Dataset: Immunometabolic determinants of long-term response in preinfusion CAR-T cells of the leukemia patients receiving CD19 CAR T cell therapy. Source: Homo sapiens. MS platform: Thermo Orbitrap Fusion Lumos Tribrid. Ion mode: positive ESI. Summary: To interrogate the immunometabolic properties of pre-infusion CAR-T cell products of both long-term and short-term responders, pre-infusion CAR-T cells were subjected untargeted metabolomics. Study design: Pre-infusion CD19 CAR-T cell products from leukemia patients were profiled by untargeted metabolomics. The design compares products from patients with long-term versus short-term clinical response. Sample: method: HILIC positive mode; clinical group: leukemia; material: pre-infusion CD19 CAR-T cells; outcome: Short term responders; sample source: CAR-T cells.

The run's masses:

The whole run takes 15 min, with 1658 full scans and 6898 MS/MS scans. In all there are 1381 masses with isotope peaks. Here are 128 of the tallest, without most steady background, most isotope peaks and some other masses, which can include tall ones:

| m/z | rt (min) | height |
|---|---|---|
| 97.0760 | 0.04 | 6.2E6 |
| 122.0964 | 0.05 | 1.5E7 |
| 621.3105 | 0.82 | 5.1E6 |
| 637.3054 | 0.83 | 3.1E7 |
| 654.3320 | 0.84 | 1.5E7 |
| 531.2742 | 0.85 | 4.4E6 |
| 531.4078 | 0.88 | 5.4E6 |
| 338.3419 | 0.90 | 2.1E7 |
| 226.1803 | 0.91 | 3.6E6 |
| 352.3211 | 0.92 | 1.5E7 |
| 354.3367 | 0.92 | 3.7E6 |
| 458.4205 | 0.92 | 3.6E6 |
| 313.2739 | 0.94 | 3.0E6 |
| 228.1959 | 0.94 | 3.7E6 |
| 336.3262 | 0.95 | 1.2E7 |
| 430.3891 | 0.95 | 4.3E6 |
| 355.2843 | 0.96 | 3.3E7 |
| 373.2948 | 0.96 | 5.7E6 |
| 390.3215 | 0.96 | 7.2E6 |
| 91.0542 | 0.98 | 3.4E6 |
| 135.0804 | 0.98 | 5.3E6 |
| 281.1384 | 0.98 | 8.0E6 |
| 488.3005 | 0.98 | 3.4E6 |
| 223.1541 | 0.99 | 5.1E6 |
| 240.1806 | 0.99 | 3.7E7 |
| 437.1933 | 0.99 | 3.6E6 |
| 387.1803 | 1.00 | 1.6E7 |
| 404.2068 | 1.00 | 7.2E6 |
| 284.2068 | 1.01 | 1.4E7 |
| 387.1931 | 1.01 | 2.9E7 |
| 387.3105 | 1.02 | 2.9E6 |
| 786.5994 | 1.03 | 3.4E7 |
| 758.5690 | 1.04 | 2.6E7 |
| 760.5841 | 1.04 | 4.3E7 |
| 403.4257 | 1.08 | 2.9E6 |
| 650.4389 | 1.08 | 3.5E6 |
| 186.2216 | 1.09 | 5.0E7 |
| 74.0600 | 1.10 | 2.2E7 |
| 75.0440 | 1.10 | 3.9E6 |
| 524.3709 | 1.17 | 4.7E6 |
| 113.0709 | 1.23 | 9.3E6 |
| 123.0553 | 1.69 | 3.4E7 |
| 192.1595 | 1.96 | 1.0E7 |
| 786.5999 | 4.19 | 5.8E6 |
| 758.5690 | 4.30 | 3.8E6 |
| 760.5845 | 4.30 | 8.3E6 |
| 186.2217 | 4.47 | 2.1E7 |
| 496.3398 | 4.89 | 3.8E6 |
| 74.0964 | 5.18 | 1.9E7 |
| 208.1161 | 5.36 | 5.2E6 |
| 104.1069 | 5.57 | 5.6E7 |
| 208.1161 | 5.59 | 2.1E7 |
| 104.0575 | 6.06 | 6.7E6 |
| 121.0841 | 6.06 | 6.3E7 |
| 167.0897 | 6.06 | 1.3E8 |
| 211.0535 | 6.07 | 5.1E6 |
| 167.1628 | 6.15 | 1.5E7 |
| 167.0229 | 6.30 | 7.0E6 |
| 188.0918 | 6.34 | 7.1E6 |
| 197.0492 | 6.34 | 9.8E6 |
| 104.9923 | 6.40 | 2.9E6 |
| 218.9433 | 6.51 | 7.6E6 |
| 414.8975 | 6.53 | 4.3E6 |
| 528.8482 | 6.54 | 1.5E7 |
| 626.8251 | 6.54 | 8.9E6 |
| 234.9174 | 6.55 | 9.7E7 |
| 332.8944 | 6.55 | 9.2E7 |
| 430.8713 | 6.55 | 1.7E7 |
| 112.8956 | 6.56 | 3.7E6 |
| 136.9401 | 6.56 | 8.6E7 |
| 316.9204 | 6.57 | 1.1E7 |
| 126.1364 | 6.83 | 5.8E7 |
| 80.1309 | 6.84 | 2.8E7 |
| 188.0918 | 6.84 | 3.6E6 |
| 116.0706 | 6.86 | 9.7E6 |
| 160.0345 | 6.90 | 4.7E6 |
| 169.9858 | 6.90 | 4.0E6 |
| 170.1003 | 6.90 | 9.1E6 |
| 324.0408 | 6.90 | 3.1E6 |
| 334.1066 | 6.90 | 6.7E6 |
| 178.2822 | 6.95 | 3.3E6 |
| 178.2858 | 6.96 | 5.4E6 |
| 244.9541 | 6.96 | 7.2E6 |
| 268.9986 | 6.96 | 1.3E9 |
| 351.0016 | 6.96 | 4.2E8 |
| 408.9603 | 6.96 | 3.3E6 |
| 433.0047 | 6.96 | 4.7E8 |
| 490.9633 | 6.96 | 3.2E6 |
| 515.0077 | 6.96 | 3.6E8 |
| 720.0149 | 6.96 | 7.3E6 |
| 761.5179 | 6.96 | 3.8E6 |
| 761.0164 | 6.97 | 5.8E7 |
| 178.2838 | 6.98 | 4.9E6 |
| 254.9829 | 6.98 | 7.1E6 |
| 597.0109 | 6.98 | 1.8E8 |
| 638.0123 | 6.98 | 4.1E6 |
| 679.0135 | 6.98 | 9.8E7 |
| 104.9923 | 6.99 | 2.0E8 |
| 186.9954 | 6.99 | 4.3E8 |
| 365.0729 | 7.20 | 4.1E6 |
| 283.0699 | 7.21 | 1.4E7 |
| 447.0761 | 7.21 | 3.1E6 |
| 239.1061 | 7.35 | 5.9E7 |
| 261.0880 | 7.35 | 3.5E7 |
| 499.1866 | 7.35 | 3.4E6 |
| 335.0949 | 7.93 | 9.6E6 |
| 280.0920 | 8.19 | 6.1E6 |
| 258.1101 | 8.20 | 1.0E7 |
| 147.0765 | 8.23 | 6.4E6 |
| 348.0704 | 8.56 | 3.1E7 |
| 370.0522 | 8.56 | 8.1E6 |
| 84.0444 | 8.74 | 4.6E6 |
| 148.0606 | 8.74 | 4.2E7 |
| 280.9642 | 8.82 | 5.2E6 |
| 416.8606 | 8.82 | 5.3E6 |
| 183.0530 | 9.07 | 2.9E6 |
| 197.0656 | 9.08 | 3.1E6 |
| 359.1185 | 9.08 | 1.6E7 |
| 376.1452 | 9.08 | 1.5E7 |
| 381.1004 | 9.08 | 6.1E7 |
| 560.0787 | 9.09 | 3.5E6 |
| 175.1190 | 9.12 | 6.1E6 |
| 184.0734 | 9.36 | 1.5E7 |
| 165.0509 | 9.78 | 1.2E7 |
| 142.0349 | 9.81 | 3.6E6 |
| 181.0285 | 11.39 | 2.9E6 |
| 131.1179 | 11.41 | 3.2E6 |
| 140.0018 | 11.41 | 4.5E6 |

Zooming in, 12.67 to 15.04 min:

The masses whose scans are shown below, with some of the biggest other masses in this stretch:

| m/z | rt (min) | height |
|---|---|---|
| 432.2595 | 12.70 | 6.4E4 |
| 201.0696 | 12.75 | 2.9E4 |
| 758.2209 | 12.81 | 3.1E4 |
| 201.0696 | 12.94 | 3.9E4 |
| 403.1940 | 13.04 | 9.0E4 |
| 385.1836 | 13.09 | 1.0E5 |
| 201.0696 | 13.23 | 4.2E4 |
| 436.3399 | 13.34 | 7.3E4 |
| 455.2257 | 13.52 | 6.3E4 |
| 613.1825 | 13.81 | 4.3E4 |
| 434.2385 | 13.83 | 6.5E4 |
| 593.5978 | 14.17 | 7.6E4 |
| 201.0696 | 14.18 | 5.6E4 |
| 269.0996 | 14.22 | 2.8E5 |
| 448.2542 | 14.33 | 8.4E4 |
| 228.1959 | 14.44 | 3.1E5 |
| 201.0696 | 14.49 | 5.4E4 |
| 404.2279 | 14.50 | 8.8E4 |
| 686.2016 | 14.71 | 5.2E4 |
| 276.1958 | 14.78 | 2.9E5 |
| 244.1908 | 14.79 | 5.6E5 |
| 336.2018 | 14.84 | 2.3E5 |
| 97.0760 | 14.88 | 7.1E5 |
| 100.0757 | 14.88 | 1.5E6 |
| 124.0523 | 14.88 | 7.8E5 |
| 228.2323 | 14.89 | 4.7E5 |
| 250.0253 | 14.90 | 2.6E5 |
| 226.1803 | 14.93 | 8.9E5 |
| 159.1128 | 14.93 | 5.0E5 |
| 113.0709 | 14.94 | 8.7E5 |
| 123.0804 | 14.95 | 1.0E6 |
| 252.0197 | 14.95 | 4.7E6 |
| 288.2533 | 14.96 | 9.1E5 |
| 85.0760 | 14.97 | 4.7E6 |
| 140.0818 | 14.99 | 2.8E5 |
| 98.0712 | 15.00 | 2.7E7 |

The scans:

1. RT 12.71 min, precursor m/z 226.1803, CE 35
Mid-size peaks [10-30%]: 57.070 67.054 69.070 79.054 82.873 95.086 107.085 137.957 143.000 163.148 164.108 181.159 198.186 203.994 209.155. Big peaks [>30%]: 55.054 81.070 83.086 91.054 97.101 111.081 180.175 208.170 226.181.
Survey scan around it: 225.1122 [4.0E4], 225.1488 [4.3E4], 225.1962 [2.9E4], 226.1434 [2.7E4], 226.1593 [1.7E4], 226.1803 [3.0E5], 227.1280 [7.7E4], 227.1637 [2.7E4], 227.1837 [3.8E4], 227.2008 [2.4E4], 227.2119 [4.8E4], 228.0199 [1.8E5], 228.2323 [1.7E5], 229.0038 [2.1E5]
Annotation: Ion formula C13H24NO2+; adduct and structure open.
Peak formulas, by exact mass:
  m/z 226.181 C13H24NO2+ precursor
  m/z 208.170 C13H22NO+ (loss of H2O)
  m/z 198.186 C12H24NO+ (loss of CO)
  m/z 181.159 C12H21O+ (loss of CH3NO)
  m/z 180.175 C12H22N+ (loss of CH2O2)
  m/z 164.108 C10H14NO+
  m/z 163.148 C12H19+ (loss of CH5NO2)
  m/z 111.081 C7H11O+ (loss of C6H13NO)
  m/z 107.085 C8H11+ (loss of C5H13NO2)
  m/z 97.101 C7H13+ (loss of C6H11NO2)
  m/z 95.086 C7H11+ (loss of C6H13NO2)
  m/z 91.054 C7H7+
  m/z 83.086 C6H11+ (loss of C7H13NO2)
  m/z 81.070 C6H9+ (loss of C7H15NO2)
  m/z 79.054 C6H7+ (loss of C7H17NO2)
  m/z 69.070 C5H9+ (loss of C8H15NO2)
  m/z 67.054 C5H7+ (loss of C8H17NO2)
  m/z 57.070 C4H9+ (loss of C9H15NO2)
  m/z 55.054 C4H7+ (loss of C9H17NO2)

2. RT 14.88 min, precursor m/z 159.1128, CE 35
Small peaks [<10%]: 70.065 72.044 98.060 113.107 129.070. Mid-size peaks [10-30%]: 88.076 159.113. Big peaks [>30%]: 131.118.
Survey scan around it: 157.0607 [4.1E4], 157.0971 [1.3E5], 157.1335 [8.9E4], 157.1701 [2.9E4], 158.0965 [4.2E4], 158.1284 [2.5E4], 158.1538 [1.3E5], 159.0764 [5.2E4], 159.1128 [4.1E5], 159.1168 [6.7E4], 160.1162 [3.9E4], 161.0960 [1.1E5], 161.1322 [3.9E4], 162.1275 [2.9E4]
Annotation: [M+H]+ of C7H14N2O2, probably 4-(2-hydroxyethyl)piperazine-1-carbaldehyde, O=CN1CCN(CCO)CC1.
Peak formulas, by exact mass:
  m/z 159.113 C7H15N2O2+ precursor
  m/z 131.118 C6H15N2O+ (loss of CO)
  m/z 113.107 C6H13N2+ (loss of CH2O2)
  m/z 98.060 C5H8NO+ (loss of C2H7NO)
  m/z 88.076 C4H10NO+ (loss of C3H5NO)
  m/z 72.044 C3H6NO+ (loss of C4H9NO)
  m/z 70.065 C4H8N+ (loss of C3H7NO2)
Candidates for C7H14N2O2 [M+H]+, with the chance of each:
  4-(2-hydroxyethyl)piperazine-1-carbaldehyde, O=CN1CCN(CCO)CC1 0.73
  1-(2-hydroxyethyl)-3-methylpiperazin-2-one, CC1NCCN(CCO)C1=O 0.03
  not listed 0.24

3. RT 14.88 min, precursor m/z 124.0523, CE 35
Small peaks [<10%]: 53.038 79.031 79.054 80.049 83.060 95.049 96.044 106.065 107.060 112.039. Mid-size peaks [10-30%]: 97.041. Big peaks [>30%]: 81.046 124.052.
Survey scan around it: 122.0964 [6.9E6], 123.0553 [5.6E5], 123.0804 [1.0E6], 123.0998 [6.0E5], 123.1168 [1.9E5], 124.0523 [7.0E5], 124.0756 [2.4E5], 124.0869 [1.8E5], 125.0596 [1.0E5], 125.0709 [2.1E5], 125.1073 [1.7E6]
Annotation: Losses from the precursor: HCN to 97.041, HNCO to 81.046. By mass alone: 96.044 C5H6NO+, 80.049 C5H6N+, 79.054 C6H7+, 53.038 C4H5+. Formula candidates: C3H11NO2P+, score 0.10.

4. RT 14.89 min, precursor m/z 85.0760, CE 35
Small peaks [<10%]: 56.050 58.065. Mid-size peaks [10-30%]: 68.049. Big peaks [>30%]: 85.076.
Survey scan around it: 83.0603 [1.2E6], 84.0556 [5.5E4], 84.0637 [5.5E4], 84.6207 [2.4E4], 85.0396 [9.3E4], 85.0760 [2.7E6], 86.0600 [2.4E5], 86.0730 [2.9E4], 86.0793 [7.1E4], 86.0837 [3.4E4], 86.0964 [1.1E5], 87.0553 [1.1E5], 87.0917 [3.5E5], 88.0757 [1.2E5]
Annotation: C4H9N2+; most likely C4H8N2 as [M+H]+. No structure assigned.
Peak formulas, by exact mass:
  m/z 85.076 C4H9N2+ precursor
  m/z 68.049 C4H6N+ (loss of NH3)
  m/z 58.065 C3H8N+ (loss of HCN)
  m/z 56.050 C3H6N+ (loss of CH3N)
Candidates for C4H8N2 [M+H]+, with the chance of each:
  4-aminobutanenitrile, N#CCCCN 0.06
  2-methylpropane-1,3-diimine, CC(C=N)C=N 0.04
  not listed 0.90

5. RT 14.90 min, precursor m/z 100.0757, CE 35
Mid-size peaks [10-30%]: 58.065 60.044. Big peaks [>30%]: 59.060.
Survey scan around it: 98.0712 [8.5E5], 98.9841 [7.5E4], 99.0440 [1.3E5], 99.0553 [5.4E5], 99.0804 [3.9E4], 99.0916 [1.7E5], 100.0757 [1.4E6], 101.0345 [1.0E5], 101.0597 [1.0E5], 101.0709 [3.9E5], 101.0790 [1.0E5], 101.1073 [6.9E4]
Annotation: Ion formula C5H10NO+; adduct and structure open. Some main peaks are unassigned, so the spectrum may be mixed.

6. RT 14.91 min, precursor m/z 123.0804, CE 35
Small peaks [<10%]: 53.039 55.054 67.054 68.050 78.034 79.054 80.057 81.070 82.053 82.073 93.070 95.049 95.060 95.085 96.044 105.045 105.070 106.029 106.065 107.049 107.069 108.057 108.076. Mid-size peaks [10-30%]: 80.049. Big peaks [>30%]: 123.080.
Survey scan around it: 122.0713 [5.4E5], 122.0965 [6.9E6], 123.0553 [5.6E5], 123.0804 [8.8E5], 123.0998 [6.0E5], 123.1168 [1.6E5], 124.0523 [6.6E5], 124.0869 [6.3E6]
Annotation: C8H11O+; most likely C8H10O as [M+H]+. No structure assigned. The spectrum may be mixed.

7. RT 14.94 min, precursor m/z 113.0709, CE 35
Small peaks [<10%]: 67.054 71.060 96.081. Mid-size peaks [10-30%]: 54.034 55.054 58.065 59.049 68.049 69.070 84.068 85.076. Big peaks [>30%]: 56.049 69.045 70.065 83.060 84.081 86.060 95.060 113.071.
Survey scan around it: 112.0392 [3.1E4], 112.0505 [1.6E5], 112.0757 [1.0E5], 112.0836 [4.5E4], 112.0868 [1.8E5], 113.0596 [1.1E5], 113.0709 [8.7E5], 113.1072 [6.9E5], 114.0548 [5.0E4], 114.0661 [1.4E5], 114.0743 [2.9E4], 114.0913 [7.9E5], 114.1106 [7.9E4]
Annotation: C5H9N2O+; most likely C5H8N2O as [M+H]+. No structure assigned.
Peak formulas, by exact mass:
  m/z 113.071 C5H9N2O+ precursor
  m/z 95.060 C5H7N2+ (loss of H2O)
  m/z 86.060 C4H8NO+ (loss of HCN)
  m/z 85.076 C4H9N2+ (loss of CO)
  m/z 83.060 C4H7N2+ (loss of CH2O)
  m/z 71.060 C3H7N2+ (loss of C2H2O)
  m/z 70.065 C4H8N+ (loss of HNCO)
  m/z 69.045 C3H5N2+ (loss of C2H4O)
  m/z 68.049 C4H6N+ (loss of CH3NO)
  m/z 59.049 C3H7O+ (loss of C2H2N2)
  m/z 58.065 C3H8N+ (loss of C2HNO)
  m/z 56.049 C3H6N+ (loss of C2H3NO)
  m/z 55.054 C4H7+ (loss of CH2N2O)
  m/z 54.034 C3H4N+ (loss of C2H5NO)

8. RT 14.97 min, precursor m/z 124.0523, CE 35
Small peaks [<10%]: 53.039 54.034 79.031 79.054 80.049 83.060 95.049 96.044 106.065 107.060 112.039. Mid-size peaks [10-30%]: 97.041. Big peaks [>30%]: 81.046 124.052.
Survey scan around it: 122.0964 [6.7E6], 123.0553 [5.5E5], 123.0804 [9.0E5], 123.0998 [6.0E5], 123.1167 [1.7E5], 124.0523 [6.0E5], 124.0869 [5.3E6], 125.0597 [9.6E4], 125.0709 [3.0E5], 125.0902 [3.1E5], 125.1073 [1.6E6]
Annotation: Losses from the precursor: HNCO to 81.046. By mass alone: 96.044 C5H6NO+, 95.049 C6H7O+, 80.049 C5H6N+, 79.054 C6H7+, 53.039 C4H5+. Formula candidates: C3H11NO2P+, score 0.09. The spectrum may be mixed.

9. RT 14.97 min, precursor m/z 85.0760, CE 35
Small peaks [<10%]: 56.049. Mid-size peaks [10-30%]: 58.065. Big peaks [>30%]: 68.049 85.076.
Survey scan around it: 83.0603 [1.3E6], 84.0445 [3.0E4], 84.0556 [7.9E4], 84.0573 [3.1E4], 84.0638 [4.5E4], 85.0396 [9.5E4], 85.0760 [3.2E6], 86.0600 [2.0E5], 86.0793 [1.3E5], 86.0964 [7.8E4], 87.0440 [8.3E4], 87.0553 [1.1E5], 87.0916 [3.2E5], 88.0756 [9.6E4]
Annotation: C4H9N2+; most likely C4H8N2 as [M+H]+. No structure assigned.
Peak formulas, by exact mass:
  m/z 85.076 C4H9N2+ precursor
  m/z 68.049 C4H6N+ (loss of NH3)
  m/z 58.065 C3H8N+ (loss of HCN)
  m/z 56.049 C3H6N+ (loss of CH3N)
Candidates for C4H8N2 [M+H]+, with the chance of each:
  4-aminobutanenitrile, N#CCCCN 0.06
  2-methylpropane-1,3-diimine, CC(C=N)C=N 0.04
  not listed 0.90

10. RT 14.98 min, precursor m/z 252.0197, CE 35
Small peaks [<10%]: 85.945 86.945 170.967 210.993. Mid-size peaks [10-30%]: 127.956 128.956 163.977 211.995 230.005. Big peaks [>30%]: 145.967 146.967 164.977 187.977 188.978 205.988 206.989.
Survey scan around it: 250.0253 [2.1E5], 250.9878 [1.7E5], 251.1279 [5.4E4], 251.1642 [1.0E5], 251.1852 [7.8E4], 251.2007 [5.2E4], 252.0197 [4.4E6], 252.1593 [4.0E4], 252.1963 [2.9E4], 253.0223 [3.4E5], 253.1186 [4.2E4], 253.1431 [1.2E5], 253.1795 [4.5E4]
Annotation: Likely inorganic or metal-containing ion.

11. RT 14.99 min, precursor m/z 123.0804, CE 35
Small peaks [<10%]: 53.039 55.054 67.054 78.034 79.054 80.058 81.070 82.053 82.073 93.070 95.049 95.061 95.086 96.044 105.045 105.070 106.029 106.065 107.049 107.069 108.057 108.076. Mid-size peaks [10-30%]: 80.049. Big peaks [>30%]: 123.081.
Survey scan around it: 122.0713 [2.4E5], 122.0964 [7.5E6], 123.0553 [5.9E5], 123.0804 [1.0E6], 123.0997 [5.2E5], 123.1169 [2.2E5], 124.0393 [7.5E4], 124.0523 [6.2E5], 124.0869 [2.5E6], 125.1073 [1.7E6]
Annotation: C8H11O+; most likely C8H10O as [M+H]+. No structure assigned. The spectrum may be mixed.

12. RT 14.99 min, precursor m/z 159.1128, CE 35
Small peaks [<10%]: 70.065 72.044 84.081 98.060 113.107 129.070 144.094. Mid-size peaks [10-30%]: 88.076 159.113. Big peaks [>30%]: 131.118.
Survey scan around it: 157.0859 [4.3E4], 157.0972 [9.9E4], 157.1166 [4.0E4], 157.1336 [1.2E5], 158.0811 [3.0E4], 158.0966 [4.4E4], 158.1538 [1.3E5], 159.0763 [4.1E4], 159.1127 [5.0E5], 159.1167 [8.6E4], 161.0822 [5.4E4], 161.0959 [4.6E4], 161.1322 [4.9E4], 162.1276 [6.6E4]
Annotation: [M+H]+ of C7H14N2O2, probably 4-(2-hydroxyethyl)piperazine-1-carbaldehyde, O=CN1CCN(CCO)CC1.
Peak formulas, by exact mass:
  m/z 159.113 C7H15N2O2+ precursor
  m/z 131.118 C6H15N2O+ (loss of CO)
  m/z 113.107 C6H13N2+ (loss of CH2O2)
  m/z 98.060 C5H8NO+ (loss of C2H7NO)
  m/z 88.076 C4H10NO+ (loss of C3H5NO)
  m/z 84.081 C5H10N+ (loss of C2H5NO2)
  m/z 72.044 C3H6NO+ (loss of C4H9NO)
  m/z 70.065 C4H8N+ (loss of C3H7NO2)
Candidates for C7H14N2O2 [M+H]+, with the chance of each:
  4-(2-hydroxyethyl)piperazine-1-carbaldehyde, O=CN1CCN(CCO)CC1 0.73
  1-(2-hydroxyethyl)-3-methylpiperazin-2-one, CC1NCCN(CCO)C1=O 0.03
  not listed 0.24

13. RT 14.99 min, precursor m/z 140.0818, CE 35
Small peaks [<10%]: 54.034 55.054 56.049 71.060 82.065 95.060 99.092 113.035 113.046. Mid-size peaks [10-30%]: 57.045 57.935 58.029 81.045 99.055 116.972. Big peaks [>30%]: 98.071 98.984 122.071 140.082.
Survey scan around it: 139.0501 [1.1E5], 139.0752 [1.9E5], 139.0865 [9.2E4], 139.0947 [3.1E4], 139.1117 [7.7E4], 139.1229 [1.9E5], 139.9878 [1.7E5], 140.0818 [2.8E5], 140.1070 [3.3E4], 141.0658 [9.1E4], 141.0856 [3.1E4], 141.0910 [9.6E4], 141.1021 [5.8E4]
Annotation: C6H10N3O+; most likely C6H9N3O as [M+H]+. No structure assigned.
Peak formulas, by exact mass:
  m/z 140.082 C6H10N3O+ precursor
  m/z 122.071 C6H8N3+ (loss of H2O)
  m/z 99.055 C4H7N2O+ (loss of C2H3N)
  m/z 98.071 C4H8N3+ (loss of C2H2O)
  m/z 95.060 C5H7N2+ (loss of CH3NO)
  m/z 82.065 C5H8N+ (loss of CH2N2O)
  m/z 81.045 C4H5N2+ (loss of C2H5NO)
  m/z 71.060 C3H7N2+ (loss of C3H3NO)
  m/z 58.029 C2H4NO+ (loss of C4H6N2)
  m/z 57.045 C2H5N2+ (loss of C4H5NO)
  m/z 56.049 C3H6N+ (loss of C3H4N2O)
  m/z 55.054 C4H7+ (loss of C2H3N3O)
  m/z 54.034 C3H4N+ (loss of C3H6N2O)
Candidates, with the chance of each:
  N-(3-methyl-1H-imidazol-3-ium-5-yl)acetamide, CC(=O)Nc1c[n+](C)c[nH]1 as [M+H]+ 0.05
  N-(1-methylpyrazol-4-yl)acetamide, CC(=O)Nc1cnn(C)c1 as [M+H]+ 0.05
  not listed 0.90

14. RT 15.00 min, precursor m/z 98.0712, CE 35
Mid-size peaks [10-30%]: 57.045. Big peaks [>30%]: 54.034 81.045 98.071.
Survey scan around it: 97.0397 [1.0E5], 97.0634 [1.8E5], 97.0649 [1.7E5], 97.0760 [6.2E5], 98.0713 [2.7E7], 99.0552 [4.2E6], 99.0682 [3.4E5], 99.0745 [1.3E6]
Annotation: Ion formula C4H8N3+; adduct and structure open.
Peak formulas, by exact mass:
  m/z 98.071 C4H8N3+ precursor
  m/z 81.045 C4H5N2+ (loss of NH3)
  m/z 57.045 C2H5N2+ (loss of C2H3N)
  m/z 54.034 C3H4N+ (loss of CH4N2)

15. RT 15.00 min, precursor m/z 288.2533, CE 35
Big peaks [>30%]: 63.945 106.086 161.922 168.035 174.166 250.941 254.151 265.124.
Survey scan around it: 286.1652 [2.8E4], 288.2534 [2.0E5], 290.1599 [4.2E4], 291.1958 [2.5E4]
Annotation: C16H34NO3+; most likely C16H33NO3 as [M+H]+. No structure assigned. Some main peaks are unassigned, so the spectrum may be mixed.

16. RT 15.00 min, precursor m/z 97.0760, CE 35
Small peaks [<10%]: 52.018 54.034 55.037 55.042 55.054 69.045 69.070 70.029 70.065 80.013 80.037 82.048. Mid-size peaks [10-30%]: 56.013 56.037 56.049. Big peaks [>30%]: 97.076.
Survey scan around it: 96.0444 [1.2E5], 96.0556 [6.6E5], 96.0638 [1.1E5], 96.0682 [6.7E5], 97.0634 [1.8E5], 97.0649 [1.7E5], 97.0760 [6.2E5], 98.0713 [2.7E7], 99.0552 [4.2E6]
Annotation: Ion formula C5H9N2+; adduct and structure open.
Peak formulas, by exact mass:
  m/z 97.076 C5H9N2+ precursor
  m/z 70.065 C4H8N+ (loss of HCN)
  m/z 69.045 C3H5N2+ (loss of C2H4)
  m/z 56.049 C3H6N+ (loss of C2H3N)
  m/z 55.054 C4H7+ (loss of CH2N2)
  m/z 54.034 C3H4N+ (loss of C2H5N)
  m/z 52.018 C3H2N+ (loss of C2H7N)

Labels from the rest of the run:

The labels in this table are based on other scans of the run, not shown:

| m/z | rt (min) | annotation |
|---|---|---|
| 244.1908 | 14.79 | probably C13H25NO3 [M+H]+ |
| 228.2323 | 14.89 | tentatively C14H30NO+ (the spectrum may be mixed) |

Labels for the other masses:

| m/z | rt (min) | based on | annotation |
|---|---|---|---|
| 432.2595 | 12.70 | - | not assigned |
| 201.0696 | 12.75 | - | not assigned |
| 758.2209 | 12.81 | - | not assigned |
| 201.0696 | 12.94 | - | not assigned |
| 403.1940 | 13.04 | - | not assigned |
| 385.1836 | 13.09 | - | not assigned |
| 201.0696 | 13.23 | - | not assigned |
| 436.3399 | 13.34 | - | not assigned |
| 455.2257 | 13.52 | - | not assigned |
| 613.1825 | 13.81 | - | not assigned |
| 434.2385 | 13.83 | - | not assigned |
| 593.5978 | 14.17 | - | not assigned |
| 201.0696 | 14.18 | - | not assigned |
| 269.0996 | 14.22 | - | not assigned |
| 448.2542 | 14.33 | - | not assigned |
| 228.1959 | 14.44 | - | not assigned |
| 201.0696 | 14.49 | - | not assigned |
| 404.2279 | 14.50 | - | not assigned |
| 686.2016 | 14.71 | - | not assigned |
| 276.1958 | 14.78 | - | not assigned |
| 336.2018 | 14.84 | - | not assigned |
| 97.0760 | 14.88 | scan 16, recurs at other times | C5H9N2+ (perhaps background, or a peak's tail) |
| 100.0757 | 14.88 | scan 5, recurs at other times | probably C5H10NO+ (the spectrum may be mixed) (perhaps background, or a peak's tail) |
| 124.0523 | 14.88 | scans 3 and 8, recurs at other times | not assigned (perhaps background, or a peak's tail) |
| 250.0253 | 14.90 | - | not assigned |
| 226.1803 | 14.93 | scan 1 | C13H24NO2+ |
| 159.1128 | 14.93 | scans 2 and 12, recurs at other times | likely 4-(2-hydroxyethyl)piperazine-1-carbaldehyde, C7H14N2O2 [M+H]+, usually a lab contaminant (perhaps background, or a peak's tail) |
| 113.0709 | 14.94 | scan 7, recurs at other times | probably C5H8N2O [M+H]+ (perhaps background, or a peak's tail) |
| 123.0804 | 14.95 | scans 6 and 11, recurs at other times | probably C8H10O [M+H]+ (the spectrum may be mixed) (perhaps background, or a peak's tail) |
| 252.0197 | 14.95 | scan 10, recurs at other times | probably an inorganic or metal-containing ion (perhaps background, or a peak's tail) |
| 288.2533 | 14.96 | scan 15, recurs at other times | probably C16H33NO3 [M+H]+ (the spectrum may be mixed) (perhaps background, or a peak's tail) |
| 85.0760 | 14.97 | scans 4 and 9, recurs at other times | probably C4H8N2 [M+H]+ (perhaps background, or a peak's tail) |
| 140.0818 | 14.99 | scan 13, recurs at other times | probably C6H9N3O [M+H]+ (perhaps background, or a peak's tail) |
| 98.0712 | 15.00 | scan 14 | C4H8N3+ |